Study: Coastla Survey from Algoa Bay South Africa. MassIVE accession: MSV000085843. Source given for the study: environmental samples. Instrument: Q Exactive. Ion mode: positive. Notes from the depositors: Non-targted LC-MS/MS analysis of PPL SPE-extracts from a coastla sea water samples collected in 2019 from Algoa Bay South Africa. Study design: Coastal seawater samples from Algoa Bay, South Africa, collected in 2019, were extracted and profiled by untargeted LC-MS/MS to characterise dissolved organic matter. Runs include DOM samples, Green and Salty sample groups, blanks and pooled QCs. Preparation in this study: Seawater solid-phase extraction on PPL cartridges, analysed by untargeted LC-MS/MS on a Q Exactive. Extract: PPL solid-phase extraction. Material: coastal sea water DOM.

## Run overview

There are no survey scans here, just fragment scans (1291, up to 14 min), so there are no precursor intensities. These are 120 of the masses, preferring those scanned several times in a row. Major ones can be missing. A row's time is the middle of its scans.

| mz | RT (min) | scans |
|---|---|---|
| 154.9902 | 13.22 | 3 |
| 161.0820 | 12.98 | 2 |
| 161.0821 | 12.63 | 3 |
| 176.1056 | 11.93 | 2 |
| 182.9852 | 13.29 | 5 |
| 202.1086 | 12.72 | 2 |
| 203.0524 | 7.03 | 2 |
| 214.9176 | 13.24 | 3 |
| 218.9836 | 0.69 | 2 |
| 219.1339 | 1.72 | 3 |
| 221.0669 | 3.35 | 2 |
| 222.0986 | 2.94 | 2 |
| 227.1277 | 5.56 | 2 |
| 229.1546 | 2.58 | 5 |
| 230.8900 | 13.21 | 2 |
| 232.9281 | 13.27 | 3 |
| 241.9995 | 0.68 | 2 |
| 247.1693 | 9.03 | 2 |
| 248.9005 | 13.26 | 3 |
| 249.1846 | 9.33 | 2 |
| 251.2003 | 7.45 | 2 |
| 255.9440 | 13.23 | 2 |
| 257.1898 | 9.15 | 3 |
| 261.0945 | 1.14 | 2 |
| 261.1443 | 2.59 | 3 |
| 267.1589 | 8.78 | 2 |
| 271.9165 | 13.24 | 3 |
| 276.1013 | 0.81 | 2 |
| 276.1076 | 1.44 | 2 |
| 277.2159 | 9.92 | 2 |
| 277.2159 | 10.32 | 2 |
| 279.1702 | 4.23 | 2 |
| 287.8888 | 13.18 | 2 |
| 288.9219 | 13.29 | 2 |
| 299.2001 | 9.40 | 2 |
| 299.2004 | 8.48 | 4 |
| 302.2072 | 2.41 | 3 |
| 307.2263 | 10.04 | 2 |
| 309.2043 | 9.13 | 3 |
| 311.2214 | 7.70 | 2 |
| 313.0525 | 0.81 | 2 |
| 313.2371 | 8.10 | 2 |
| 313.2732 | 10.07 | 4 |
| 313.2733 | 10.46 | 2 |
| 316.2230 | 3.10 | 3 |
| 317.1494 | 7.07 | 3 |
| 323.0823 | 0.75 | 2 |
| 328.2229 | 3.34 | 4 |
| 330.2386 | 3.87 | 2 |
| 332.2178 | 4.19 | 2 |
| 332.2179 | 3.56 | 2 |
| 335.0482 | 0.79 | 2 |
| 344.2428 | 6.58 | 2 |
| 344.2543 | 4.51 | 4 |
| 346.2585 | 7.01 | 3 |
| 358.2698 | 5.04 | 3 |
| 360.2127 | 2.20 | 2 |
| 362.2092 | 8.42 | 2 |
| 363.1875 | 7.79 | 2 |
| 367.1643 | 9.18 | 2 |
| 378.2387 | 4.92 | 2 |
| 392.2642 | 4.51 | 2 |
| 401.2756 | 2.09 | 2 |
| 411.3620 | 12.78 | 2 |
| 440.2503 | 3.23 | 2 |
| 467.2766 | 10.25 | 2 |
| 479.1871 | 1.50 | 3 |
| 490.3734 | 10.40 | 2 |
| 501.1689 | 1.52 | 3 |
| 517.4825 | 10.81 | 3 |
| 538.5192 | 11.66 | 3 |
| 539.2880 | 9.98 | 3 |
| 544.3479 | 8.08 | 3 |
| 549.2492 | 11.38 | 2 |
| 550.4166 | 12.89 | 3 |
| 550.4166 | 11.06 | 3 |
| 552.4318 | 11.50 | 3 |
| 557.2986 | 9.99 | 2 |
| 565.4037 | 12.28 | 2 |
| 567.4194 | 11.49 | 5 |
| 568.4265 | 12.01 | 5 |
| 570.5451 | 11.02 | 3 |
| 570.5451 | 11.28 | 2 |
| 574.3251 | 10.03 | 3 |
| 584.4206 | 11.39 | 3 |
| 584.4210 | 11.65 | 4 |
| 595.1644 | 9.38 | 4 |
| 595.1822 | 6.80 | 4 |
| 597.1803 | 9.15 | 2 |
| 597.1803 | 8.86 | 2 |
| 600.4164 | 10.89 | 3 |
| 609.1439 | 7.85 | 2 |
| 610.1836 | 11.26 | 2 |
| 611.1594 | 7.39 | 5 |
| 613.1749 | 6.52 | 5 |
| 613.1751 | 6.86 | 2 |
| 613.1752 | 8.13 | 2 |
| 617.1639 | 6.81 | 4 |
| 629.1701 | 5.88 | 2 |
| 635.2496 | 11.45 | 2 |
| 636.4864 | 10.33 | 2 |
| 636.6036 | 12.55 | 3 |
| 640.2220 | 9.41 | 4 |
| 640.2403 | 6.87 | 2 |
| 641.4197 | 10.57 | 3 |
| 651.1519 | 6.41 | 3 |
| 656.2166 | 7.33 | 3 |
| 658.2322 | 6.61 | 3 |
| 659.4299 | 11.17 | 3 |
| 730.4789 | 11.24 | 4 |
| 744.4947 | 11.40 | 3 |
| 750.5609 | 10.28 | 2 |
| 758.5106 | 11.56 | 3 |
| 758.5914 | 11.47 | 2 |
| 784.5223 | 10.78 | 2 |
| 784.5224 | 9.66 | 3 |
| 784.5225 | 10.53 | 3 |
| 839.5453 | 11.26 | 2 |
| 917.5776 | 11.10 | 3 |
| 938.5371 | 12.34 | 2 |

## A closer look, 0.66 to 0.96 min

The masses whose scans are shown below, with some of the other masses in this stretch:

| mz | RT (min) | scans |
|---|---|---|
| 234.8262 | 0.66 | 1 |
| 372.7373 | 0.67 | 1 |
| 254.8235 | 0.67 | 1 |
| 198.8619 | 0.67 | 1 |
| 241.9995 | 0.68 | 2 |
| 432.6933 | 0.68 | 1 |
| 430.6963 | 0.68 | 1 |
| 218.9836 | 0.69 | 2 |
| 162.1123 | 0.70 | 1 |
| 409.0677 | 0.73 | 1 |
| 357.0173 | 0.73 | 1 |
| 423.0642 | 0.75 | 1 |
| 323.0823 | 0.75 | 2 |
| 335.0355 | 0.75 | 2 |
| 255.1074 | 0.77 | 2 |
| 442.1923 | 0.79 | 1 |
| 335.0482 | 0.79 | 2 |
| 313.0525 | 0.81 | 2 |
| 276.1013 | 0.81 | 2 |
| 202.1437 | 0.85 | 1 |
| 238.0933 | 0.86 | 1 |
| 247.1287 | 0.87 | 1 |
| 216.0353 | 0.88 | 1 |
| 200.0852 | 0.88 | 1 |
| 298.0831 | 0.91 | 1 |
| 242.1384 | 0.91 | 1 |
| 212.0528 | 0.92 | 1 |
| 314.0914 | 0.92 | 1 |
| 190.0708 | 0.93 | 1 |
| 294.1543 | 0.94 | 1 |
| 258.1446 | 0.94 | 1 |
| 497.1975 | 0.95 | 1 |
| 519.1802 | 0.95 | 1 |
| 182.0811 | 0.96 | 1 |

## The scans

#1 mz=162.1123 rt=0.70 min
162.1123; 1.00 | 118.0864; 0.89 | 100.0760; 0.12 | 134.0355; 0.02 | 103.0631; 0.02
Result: Ion C7H16NO3+, likely [M]+ of C7H16NO3; structure open. Confidence 0.78.
Annotated peaks:
  100.0760 = C5H10NO+ loss of C2H6O2
  118.0864 = C5H12NO2+ loss of C2H4O
  162.1123 = C7H16NO3+ precursor
Structure candidates for C7H16NO3 [M]+, most likely first:
  C[N+](C)(C)CC(=O)OCCO (in silico) 0.17
  not listed 0.83

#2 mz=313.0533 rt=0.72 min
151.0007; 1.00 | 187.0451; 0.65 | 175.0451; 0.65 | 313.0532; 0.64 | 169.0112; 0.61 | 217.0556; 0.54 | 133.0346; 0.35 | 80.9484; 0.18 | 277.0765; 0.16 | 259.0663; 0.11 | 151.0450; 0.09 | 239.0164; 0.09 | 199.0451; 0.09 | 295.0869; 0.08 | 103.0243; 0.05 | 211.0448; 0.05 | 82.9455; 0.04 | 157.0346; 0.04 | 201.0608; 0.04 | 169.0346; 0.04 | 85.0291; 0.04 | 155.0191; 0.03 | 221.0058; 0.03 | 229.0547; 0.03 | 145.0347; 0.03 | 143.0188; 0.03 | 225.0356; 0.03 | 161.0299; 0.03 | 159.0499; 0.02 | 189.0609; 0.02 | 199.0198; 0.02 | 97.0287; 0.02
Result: Losses from the precursor: HCl to 277.0765, C6H10O5 to 151.0007. No formula scored well. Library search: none.

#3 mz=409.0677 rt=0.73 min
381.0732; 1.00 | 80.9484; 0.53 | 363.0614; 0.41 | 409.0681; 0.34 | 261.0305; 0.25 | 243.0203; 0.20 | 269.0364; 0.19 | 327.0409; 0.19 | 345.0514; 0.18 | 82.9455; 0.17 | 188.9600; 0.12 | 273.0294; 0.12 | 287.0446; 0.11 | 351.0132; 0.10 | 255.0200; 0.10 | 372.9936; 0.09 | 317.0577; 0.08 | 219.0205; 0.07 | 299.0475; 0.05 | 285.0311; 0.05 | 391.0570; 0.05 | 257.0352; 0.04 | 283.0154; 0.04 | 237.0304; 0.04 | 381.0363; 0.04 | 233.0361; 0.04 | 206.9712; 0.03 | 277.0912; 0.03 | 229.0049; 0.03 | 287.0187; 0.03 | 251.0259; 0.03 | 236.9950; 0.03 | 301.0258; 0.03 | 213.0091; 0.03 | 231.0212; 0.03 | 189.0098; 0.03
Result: Losses from the precursor: CO to 381.0732, CH2O2 + H2O to 345.0514. No formula scored well. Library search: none.

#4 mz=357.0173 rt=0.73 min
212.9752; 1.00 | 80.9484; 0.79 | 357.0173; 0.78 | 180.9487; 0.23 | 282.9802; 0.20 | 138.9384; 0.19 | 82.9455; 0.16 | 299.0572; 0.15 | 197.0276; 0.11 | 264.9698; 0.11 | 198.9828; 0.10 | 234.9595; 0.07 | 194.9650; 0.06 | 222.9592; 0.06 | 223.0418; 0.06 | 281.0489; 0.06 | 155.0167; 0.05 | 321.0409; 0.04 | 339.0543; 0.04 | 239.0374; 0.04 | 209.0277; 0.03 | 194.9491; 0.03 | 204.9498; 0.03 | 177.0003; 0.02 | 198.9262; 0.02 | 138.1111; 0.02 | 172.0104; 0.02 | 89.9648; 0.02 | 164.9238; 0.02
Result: Reads as inorganic or metal-containing ion. Confidence 0.65.

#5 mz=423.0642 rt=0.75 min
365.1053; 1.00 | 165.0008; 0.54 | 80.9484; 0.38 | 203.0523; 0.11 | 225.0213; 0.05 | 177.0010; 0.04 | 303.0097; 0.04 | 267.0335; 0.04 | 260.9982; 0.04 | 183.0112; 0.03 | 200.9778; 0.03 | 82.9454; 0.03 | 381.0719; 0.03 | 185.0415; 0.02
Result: Reads as metal adduct ion. Confidence 0.55.

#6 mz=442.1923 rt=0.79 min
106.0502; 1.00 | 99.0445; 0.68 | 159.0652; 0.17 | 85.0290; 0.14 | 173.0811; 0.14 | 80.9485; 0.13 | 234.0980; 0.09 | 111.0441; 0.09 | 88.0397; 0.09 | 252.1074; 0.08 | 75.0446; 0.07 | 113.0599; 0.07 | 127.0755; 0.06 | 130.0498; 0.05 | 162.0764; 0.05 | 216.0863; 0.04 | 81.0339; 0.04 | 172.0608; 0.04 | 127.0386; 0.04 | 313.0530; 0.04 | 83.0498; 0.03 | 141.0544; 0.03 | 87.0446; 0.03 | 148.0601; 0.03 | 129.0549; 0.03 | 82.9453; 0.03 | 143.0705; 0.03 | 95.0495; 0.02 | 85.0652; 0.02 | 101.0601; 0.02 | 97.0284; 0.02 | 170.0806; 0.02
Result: Best ion formula, uncertain: C17H32NO12+. Confidence 0.55.
Annotated peaks:
  75.0446 = C3H7O2+
  81.0339 = C5H5O+
  85.0290 = C4H5O2+
  99.0445 = C5H7O2+
  111.0441 = C6H7O2+
  113.0599 = C6H9O2+
  127.0755 = C7H11O2+
  159.0652 = C7H11O4+
  162.0764 = C6H12NO4+
  173.0811 = C8H13O4+
  216.0863 = C9H14NO5+
  234.0980 = C9H16NO6+
  252.1074 = C9H18NO7+

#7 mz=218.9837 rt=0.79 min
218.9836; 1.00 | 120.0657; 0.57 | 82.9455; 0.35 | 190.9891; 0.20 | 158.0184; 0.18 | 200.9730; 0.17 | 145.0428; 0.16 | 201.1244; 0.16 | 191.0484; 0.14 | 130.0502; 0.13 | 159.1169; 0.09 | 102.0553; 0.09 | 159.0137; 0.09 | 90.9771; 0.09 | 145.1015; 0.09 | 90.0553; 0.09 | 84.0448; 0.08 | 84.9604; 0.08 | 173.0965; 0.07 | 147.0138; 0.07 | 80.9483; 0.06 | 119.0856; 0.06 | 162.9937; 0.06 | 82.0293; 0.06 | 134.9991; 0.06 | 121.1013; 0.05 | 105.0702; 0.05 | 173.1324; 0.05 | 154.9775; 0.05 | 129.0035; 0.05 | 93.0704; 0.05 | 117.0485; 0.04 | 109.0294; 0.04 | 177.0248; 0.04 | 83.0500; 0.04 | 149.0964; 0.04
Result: Reads as inorganic or metal-containing ion. This scan alone may not settle the call. Confidence 0.78.

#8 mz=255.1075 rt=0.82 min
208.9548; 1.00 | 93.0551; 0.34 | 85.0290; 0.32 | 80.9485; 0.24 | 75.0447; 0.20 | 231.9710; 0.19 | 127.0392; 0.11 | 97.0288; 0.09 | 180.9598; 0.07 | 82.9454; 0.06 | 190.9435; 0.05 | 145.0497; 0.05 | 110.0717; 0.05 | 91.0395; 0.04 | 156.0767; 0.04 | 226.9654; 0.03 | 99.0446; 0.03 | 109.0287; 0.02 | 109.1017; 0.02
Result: Ion C9H19O8+, likely [M+H]+ of C9H18O8; structure open. Some main peaks are unassigned, so the spectrum may be mixed.

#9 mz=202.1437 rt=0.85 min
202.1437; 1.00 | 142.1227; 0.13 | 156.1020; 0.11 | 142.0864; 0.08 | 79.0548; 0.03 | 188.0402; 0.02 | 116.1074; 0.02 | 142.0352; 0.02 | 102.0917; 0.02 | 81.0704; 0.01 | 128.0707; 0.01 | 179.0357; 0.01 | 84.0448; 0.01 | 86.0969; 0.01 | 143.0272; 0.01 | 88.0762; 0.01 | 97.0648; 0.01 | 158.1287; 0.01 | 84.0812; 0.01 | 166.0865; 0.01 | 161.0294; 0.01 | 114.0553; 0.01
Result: Best ion formula, uncertain: C10H20NO3+. Confidence 0.84.
Annotated peaks:
  79.0548 = C6H7+
  81.0704 = C6H9+
  84.0448 = C4H6NO+
  84.0812 = C5H10N+
  86.0969 = C5H12N+
  88.0762 = C4H10NO+
  97.0648 = C6H9O+
  102.0917 = C5H12NO+
  114.0553 = C5H8NO2+ loss of C5H12O
  116.1074 = C6H14NO+ loss of C4H6O2
  128.0707 = C6H10NO2+ loss of C4H10O
  142.0864 = C7H12NO2+ loss of C3H8O
  142.1227 = C8H16NO+ loss of C2H4O2
  156.1020 = C8H14NO2+ loss of C2H6O
  202.1437 = C10H20NO3+ precursor

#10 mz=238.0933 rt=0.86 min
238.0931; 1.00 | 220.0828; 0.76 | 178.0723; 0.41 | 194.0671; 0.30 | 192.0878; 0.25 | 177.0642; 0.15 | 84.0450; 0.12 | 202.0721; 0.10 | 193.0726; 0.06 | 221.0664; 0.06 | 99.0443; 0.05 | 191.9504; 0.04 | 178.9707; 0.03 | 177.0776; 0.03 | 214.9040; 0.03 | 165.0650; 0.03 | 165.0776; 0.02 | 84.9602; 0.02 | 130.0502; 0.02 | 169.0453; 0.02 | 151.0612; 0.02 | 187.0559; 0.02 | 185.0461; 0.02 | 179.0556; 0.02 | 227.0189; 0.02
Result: Level 3: C9H11N5O3 | [M+H]+ | Biopterin or isomer | CC(O)C(O)c1cnc2[nH]c(N)nc(=O)c2n1.
Annotated peaks:
  151.0612 = C6H7N4O+ loss of C3H5NO2
  165.0776 = C7H9N4O+ loss of C2H3NO2
  177.0642 = C7H7N5O+•
  178.0723 = C7H8N5O+ loss of C2H4O2
  185.0461 = C9H5N4O+ loss of 2 H2O + NH3
  192.0878 = C8H10N5O+ loss of CH2O2
  193.0726 = C8H9N4O2+ loss of CH3NO
  194.0671 = C7H8N5O2+ loss of C2H4O
  202.0721 = C9H8N5O+ loss of 2 H2O
  220.0828 = C9H10N5O2+ loss of H2O
  221.0664 = C9H9N4O3+ loss of NH3
  238.0931 = C9H12N5O3+ precursor

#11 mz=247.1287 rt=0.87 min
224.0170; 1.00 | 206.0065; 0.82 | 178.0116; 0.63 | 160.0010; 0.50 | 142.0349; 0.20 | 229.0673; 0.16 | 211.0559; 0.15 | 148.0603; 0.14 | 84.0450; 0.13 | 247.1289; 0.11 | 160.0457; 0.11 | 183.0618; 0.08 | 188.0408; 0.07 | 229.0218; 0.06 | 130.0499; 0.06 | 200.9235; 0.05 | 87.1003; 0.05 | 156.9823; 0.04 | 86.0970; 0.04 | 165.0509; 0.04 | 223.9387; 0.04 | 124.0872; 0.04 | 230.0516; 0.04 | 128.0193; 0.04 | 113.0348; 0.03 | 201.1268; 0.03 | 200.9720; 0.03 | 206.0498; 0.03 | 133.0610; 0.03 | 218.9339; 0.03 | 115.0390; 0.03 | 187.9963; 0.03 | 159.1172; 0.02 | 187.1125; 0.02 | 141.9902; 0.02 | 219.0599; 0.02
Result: Composition C10H19N2O5+; not identified further. This scan alone may not settle the call. Some main peaks are unassigned, so the spectrum may be mixed.

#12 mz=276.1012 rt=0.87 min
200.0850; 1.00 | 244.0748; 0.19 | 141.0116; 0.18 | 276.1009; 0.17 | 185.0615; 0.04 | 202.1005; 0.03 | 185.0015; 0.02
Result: Losses from the precursor: CH4O to 244.0748. Tentative formulas, best first: C10H18N3O4S+ 0.86. The first would be C10H17N3O4S as [M+H]+. Under C10H18N3O4S+: assigned product ions: 244.0748 C9H14N3O3S+, 200.0850 C8H14N3OS+, 141.0116 C5H5N2OS+. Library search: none.

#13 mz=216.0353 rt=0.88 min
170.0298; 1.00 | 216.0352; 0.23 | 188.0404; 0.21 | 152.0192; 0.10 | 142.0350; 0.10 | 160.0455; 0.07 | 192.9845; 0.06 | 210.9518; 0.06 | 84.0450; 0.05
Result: Losses from the precursor: CO to 188.0404, CH2O2 to 170.0298. No formula scored well. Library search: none.

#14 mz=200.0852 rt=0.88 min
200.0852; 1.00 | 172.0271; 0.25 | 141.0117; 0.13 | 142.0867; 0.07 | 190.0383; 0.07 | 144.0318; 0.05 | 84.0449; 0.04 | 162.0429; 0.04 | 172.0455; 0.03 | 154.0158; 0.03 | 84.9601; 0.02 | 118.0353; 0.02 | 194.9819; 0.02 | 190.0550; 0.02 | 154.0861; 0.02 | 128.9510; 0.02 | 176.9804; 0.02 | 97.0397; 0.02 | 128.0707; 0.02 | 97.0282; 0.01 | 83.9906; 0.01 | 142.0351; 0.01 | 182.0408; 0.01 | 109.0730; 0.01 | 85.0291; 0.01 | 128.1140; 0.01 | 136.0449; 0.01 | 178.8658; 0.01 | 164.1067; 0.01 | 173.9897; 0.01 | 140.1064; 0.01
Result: Losses from the precursor: C3H9N to 141.0117. Fragments with one fitting formula: 97.0397 C4H5N2O+, 84.0449 C4H6NO+. Often a marker: 84.0449 (glutamate or glutamine fragment); isomers are possible. No formula scored well. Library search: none.

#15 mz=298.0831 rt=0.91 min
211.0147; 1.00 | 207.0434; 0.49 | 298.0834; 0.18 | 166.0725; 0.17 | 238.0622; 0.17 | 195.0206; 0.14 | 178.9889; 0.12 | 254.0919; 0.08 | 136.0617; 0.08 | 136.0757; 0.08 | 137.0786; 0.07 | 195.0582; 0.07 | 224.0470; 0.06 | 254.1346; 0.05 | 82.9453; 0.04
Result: Best ion formula, uncertain: C10H17N3NaO4S+. This ion alone may not settle the call. Confidence 0.77.
Annotated peaks:
  136.0757 = C8H10NO+
  178.9889 = C5H4N2NaO2S+
  195.0206 = C6H8N2NaO2S+
  195.0582 = C9H11N2OS+
  207.0434 = C6H11N2O4S+ loss of C4H6NNa
  211.0147 = C6H8N2NaO3S+ loss of C4H9NO
  224.0470 = C7H11N3NaO2S+ loss of C3H6O2
  238.0622 = C8H13N3NaO2S+ loss of C2H4O2
  298.0834 = C10H17N3NaO4S+ precursor

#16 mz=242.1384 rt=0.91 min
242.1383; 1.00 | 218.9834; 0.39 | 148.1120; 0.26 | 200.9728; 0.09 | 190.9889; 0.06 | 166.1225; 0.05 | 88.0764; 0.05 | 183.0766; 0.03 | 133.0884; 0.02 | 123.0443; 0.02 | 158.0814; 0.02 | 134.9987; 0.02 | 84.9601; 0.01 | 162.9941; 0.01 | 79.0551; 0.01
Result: Fragments with one fitting formula: 166.1225 C10H16NO+, 158.0814 C7H12NO3+, 148.1120 C10H14N+, 123.0443 C7H7O2+. No formula scored well. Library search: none.

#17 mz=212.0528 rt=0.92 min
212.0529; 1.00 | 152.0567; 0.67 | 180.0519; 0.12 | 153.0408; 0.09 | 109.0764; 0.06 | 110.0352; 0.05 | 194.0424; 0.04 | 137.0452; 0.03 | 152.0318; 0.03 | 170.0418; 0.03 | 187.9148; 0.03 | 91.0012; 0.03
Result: Composition C7H11NNaO5+; not identified further. This ion alone may not settle the call.

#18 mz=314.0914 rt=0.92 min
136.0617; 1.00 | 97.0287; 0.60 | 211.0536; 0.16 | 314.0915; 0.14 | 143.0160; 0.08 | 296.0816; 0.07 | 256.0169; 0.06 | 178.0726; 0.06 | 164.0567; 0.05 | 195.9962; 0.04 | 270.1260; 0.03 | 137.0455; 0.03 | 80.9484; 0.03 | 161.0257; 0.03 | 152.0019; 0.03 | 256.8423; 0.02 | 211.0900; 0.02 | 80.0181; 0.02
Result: [M+H]+ of C11H15N5O4S, probably 5'-Deoxy-5'-(methylsulfinyl)adenosine, C[S+]([O-])CC1OC(n2cnc3c(N)ncnc32)C(O)C1O. Confidence 0.71.
Annotated peaks:
  97.0287 = C5H5O2+
  136.0617 = C5H6N5+ protonated adenine
  143.0160 = C6H7O2S+
  164.0567 = C6H6N5O+
  178.0726 = C7H8N5O+
  211.0536 = C9H11N2O2S+
  296.0816 = C11H14N5O3S+ loss of H2O
  314.0915 = C11H16N5O4S+ precursor
Structure candidates for C11H15N5O4S [M+H]+, most likely first:
  5'-Deoxy-5'-(methylsulfinyl)adenosine, C[S+]([O-])CC1OC(n2cnc3c(N)ncnc32)C(O)C1O 0.71
  not listed 0.29

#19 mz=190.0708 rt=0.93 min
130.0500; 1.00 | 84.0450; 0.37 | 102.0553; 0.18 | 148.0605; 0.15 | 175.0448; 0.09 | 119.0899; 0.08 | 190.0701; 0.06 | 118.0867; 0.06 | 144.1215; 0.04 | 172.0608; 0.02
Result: Neutral formula C7H11NO5 ([M+H]+); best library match N-acetyl-dl-glutamic acid, SMILES CC(=O)NC(CCC(=O)O)C(=O)O.
Annotated peaks:
  84.0450 = C4H6NO+
  102.0553 = C4H8NO2+ loss of C3H4O3
  130.0500 = C5H8NO3+ (piece *CC(NC(C)=O)C(=O)O)
  148.0605 = C5H10NO4+ loss of C2H2O
  172.0608 = C7H10NO4+ loss of H2O
  190.0701 = C7H12NO5+ precursor

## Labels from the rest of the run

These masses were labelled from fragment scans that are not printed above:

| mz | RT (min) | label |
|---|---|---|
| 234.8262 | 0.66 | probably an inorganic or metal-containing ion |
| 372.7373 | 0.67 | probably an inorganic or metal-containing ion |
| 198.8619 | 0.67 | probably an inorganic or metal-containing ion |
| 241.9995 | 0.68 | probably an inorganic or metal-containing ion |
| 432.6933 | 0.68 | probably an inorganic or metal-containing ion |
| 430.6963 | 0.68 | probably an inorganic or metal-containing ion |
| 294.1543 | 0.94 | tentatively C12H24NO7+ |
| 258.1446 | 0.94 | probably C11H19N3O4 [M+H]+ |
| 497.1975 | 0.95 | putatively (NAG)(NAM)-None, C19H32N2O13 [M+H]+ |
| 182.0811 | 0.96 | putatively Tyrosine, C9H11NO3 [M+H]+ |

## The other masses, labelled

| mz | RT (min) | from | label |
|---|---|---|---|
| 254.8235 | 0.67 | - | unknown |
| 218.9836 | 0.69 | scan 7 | probably an inorganic or metal-containing ion |
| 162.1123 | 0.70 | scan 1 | probably C7H16NO3 [M]+ |
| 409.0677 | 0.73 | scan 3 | unknown |
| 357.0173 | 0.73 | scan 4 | probably an inorganic or metal-containing ion |
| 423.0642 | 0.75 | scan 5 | probably a metal adduct ion |
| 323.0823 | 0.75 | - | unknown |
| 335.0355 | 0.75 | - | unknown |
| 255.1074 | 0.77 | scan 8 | probably C9H18O8 [M+H]+ (the spectrum may be mixed) |
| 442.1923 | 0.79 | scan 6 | tentatively C17H32NO12+ |
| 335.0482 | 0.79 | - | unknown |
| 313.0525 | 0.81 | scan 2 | unknown |
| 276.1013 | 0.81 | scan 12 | unknown |
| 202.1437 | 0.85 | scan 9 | tentatively C10H20NO3+ |
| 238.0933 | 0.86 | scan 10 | tentatively Biopterin or an isomer, C9H11N5O3 [M+H]+ |
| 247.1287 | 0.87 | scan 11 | probably C10H19N2O5+ (the spectrum may be mixed) |
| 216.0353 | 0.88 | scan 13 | unknown |
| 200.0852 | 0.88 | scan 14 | unknown |
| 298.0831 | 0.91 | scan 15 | tentatively C10H17N3NaO4S+ |
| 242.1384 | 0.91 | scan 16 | unknown |
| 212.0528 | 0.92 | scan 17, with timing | probably [M+Na]+ of the molecule that gives 190.0708 (putatively N-acetyl-dl-glutamic acid) |
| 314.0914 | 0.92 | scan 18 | likely 5'-Deoxy-5'-(methylsulfinyl)adenosine, C11H15N5O4S [M+H]+ |
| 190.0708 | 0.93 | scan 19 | putatively N-acetyl-dl-glutamic acid, C7H11NO5 [M+H]+ |
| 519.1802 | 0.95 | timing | probably [M+Na]+ of the molecule that gives 497.1975 (putatively (NAG)(NAM)-None) |

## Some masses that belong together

- At 0.93 min, 2 masses probably come from one molecule, putatively N-acetyl-dl-glutamic acid (C7H11NO5): 190.0708 [M+H]+ and 212.0528 [M+Na]+.
- At 0.95 min, 2 masses probably come from one molecule, putatively (NAG)(NAM)-None (C19H32N2O13): 497.1975 [M+H]+ and 519.1802 [M+Na]+.